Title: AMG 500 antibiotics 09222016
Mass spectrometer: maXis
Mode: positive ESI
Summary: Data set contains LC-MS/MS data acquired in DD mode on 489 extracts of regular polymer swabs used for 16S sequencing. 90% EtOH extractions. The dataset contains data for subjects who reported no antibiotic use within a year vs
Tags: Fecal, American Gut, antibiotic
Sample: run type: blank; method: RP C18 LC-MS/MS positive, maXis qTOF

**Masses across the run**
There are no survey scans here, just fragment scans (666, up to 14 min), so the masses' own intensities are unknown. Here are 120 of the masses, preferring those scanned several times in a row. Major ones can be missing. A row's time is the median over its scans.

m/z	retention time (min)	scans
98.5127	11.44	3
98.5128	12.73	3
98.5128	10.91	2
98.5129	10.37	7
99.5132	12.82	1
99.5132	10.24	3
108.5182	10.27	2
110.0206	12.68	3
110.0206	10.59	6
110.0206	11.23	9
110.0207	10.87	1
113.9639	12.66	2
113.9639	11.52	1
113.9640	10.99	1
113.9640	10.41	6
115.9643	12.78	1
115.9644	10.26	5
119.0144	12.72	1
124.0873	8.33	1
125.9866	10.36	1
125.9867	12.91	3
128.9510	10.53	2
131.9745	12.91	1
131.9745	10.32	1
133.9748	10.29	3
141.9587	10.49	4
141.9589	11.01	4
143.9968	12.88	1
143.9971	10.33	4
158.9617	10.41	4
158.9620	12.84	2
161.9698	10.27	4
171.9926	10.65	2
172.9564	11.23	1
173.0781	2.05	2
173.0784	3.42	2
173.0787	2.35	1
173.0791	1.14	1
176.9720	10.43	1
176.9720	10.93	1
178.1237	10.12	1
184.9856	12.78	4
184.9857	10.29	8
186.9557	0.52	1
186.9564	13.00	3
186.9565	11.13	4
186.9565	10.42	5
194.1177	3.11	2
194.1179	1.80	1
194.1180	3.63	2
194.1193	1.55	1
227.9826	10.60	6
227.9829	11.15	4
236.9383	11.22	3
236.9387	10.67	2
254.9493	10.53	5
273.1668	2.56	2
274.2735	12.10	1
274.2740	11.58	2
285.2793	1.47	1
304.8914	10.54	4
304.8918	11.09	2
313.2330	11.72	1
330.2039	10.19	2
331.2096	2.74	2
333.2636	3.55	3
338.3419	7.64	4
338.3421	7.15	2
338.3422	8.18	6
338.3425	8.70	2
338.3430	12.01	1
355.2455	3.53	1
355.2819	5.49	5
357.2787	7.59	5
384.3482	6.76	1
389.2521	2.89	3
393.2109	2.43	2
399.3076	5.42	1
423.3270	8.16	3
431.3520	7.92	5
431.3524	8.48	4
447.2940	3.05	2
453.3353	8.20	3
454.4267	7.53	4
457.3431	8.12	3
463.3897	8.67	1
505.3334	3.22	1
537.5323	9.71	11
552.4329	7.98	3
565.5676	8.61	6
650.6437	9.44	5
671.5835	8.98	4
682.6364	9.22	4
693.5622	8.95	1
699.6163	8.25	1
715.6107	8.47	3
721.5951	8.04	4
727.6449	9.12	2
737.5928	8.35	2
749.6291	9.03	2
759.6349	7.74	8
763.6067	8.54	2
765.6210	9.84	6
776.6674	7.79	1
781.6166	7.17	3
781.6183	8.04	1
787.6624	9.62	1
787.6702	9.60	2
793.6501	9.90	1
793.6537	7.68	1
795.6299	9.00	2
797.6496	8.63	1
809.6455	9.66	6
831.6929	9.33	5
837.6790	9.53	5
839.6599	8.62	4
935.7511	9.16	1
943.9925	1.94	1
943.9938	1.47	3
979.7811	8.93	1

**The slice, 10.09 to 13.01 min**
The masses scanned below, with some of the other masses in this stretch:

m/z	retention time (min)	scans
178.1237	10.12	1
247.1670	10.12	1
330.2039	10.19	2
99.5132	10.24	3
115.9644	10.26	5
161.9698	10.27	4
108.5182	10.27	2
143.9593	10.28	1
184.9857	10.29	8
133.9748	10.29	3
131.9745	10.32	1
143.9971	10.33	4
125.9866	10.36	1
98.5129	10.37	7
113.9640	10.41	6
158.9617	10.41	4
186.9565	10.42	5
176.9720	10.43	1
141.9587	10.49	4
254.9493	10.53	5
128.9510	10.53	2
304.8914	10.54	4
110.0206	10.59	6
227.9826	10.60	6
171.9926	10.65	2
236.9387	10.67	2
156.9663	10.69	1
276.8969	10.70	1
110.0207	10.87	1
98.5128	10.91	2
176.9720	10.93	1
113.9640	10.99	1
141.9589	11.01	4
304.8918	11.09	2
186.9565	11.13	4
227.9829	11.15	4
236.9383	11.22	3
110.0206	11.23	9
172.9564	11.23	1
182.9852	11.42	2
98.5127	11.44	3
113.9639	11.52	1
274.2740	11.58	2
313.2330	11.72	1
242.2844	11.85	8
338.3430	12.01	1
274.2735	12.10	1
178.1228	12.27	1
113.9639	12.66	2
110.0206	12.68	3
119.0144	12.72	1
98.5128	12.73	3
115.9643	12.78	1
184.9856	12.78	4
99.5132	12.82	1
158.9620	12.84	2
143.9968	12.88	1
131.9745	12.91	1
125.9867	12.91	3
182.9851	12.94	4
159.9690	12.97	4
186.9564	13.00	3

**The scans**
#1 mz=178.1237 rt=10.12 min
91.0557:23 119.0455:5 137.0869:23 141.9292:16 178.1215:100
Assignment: The ion is C11H16NO+. A better scan would help confirm this.

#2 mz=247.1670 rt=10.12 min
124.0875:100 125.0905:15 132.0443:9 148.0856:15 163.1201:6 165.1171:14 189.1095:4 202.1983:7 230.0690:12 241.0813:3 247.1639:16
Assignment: Tentative composition C12H19N6+. A better scan would help confirm this. Estimated probability 0.90.
Annotated peaks:
- 247.1639 = precursor
- 124.0875 = C6H10N3+

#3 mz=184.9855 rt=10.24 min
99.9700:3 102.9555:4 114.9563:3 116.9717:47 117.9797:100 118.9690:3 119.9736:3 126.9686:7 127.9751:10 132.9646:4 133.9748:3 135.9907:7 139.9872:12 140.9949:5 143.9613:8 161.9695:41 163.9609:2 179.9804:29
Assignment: Reads as inorganic or metal-containing ion. Estimated probability 0.80.

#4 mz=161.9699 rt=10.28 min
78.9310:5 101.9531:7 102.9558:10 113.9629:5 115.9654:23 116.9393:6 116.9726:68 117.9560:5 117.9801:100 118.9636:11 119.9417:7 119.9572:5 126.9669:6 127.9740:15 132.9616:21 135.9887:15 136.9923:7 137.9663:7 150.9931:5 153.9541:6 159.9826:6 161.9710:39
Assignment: Reads as inorganic or metal-containing ion. Estimated probability 0.80.

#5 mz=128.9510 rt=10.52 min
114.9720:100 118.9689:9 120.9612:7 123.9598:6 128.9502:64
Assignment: Tentative composition C2H3Cl2O2+. A better scan would help confirm this. Some main peaks are unassigned, so the spectrum may be mixed.

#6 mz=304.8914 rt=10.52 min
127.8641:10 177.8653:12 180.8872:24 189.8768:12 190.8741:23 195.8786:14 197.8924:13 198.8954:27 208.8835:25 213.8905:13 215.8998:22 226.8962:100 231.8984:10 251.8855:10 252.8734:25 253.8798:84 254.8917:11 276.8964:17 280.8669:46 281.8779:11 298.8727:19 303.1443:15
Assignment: Reads as inorganic or metal-containing ion. Estimated probability 0.80.

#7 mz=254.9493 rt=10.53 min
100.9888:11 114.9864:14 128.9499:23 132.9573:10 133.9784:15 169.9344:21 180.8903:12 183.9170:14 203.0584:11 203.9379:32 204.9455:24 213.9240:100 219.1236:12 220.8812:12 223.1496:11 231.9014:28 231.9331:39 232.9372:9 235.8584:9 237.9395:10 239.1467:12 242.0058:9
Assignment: Tentative composition C7H6Cl3N2O2+. A better scan would help confirm this.

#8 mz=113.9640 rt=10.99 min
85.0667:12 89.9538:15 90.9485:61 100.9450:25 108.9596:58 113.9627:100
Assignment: Reads as iron adduct ion (FeC2H4NO+). A better scan would help confirm this. Estimated probability 0.94.

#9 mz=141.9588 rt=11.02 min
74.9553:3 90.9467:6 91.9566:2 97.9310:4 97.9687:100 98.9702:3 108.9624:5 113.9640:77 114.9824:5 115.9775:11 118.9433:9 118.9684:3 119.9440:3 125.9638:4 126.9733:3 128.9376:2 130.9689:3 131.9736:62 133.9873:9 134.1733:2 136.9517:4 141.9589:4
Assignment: Reads as inorganic or metal-containing ion. Estimated probability 0.80.

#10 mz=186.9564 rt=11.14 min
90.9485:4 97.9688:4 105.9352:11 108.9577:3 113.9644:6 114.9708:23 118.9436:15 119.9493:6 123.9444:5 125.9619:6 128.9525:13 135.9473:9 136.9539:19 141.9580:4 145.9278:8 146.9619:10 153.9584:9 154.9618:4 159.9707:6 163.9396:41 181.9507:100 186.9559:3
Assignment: Reads as inorganic or metal-containing ion. Estimated probability 0.80.

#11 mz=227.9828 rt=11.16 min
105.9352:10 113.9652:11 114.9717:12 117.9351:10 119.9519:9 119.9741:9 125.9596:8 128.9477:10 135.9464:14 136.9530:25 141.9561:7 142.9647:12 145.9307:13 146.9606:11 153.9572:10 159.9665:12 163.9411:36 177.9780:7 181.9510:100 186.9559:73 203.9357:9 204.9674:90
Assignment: Reads as inorganic or metal-containing ion. Estimated probability 0.80.

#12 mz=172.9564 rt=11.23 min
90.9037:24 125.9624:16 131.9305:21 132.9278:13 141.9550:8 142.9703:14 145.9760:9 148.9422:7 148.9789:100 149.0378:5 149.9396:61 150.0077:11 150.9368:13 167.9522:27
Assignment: Reads as inorganic or metal-containing ion. A better scan would help confirm this. Estimated probability 0.78.

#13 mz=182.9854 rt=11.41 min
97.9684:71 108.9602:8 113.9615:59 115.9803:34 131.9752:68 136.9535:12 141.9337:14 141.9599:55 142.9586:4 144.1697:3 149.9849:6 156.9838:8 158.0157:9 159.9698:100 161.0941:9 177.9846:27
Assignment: Reads as inorganic or metal-containing ion. Estimated probability 0.80.

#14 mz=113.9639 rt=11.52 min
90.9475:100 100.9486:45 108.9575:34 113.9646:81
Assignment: Reads as iron adduct ion (FeC2H4NO+). A better scan would help confirm this. Estimated probability 0.83.

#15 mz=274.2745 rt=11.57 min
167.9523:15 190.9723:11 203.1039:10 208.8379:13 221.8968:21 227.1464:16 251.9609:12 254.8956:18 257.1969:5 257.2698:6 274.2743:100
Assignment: Tentative composition C16H36NO2+.

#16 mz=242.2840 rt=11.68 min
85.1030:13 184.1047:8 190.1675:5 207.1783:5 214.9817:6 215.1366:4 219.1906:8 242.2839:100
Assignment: The ion is C16H36N+.

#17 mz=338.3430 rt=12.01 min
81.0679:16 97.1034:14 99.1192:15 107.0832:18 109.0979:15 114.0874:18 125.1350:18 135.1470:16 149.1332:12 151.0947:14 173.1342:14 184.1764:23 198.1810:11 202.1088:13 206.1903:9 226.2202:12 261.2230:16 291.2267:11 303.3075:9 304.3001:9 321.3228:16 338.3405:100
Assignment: Tentative composition C22H44NO+. A better scan would help confirm this. Some main peaks are unassigned, so the spectrum may be mixed.

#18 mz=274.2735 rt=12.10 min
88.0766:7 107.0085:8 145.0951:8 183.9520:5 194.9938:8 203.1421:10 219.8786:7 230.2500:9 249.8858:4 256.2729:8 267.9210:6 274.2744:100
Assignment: Tentative composition C16H36NO2+.

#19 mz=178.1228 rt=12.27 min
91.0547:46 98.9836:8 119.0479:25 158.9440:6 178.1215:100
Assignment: The ion is C11H16NO+. A better scan would help confirm this. Estimated probability 0.95.
Annotated peaks:
- 178.1215 = precursor
- 91.0547 = C7H7+ (C4H9NO lost)

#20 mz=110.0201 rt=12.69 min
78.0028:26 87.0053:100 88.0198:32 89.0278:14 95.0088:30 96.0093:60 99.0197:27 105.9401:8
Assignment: Reads as inorganic or metal-containing ion. A better scan would help confirm this. Estimated probability 0.90.

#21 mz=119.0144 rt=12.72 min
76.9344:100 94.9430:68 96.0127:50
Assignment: Reads as inorganic or metal-containing ion. Estimated probability 0.80.

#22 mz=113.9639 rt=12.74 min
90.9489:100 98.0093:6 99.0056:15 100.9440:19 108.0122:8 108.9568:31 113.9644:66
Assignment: Reads as inorganic or metal-containing ion. Estimated probability 0.80.

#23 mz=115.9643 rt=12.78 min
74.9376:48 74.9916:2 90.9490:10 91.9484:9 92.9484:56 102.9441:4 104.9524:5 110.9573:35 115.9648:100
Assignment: Reads as inorganic or metal-containing ion. Estimated probability 0.80.

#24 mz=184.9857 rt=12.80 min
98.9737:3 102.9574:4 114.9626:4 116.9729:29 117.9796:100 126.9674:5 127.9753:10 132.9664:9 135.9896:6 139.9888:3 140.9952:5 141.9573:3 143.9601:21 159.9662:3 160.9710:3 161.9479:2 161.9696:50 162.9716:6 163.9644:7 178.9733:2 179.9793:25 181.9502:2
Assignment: Reads as inorganic or metal-containing ion. Estimated probability 0.80.

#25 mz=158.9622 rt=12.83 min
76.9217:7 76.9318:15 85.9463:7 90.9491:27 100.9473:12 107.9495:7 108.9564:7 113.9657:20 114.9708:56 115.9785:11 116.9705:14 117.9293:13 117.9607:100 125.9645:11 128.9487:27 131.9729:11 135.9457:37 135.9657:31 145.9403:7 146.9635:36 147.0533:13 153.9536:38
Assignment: Reads as salt cluster ion. Estimated probability 0.80.

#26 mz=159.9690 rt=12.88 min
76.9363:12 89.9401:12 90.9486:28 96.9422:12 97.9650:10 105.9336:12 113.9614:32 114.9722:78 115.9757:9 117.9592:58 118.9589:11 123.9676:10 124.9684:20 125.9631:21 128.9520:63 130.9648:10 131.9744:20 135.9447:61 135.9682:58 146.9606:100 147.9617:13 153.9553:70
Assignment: Reads as inorganic or metal-containing ion. Estimated probability 0.80.

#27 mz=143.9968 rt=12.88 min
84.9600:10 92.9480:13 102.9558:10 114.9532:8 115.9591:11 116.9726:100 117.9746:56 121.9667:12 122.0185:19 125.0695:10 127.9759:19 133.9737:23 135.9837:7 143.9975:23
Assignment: Reads as inorganic or metal-containing ion. Estimated probability 0.80.

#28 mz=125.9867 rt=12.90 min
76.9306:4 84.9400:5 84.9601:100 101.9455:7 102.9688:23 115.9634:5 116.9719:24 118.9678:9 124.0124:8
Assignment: Reads as inorganic or metal-containing ion. Estimated probability 0.80.

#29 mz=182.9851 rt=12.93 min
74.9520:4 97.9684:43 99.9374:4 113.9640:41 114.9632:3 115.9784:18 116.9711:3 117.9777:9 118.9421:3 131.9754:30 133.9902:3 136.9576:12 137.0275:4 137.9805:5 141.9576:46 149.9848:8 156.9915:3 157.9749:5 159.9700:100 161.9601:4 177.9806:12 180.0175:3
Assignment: Reads as inorganic or metal-containing ion. Estimated probability 0.80.

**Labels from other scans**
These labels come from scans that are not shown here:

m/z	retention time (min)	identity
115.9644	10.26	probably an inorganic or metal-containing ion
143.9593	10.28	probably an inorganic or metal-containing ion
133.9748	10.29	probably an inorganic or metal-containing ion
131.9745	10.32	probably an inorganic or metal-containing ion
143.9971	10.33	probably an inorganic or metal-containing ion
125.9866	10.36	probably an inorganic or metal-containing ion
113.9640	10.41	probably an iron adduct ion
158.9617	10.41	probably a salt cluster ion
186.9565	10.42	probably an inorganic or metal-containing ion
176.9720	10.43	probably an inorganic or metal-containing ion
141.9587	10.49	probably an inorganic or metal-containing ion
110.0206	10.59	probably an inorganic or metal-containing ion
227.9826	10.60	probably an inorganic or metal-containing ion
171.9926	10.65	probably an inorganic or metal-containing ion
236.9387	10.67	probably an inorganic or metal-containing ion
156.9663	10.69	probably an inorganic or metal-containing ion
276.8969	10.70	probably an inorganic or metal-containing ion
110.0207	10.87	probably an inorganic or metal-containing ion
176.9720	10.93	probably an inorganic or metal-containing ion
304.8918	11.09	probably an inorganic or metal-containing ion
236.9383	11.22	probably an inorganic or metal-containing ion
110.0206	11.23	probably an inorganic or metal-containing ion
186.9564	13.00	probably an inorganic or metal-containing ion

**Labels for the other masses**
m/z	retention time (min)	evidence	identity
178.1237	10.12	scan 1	probably C11H16NO+
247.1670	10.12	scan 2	tentatively C12H19N6+
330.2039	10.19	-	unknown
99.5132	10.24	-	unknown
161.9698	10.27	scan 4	probably an inorganic or metal-containing ion
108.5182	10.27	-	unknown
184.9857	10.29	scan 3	probably an inorganic or metal-containing ion
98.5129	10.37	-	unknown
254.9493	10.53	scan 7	tentatively C7H6Cl3N2O2+
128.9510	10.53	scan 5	tentatively C2H3Cl2O2+ (the spectrum may be mixed)
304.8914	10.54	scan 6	probably an inorganic or metal-containing ion
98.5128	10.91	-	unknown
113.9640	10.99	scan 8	probably an iron adduct ion
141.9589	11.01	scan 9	probably an inorganic or metal-containing ion
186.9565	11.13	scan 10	probably an inorganic or metal-containing ion
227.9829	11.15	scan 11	probably an inorganic or metal-containing ion
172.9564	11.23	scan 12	probably an inorganic or metal-containing ion
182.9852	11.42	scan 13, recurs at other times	probably an inorganic or metal-containing ion (perhaps background, or a peak's tail)
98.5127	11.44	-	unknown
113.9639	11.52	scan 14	probably an iron adduct ion
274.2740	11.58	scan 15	tentatively C16H36NO2+
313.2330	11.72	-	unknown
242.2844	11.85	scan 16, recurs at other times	probably C16H36N+ (perhaps background, or a peak's tail)
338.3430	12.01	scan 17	tentatively C22H44NO+ (the spectrum may be mixed)
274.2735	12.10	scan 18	tentatively C16H36NO2+
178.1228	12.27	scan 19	probably C11H16NO+
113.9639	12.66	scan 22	probably an inorganic or metal-containing ion
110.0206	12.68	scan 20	probably an inorganic or metal-containing ion
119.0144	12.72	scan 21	probably an inorganic or metal-containing ion
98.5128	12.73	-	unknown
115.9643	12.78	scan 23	probably an inorganic or metal-containing ion
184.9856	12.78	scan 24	probably an inorganic or metal-containing ion
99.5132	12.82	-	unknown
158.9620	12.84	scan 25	probably a salt cluster ion
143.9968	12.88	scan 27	probably an inorganic or metal-containing ion
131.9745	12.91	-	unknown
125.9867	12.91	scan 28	probably an inorganic or metal-containing ion
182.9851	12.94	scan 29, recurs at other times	probably an inorganic or metal-containing ion (perhaps background, or a peak's tail)
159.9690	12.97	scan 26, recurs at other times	probably an inorganic or metal-containing ion (perhaps background, or a peak's tail)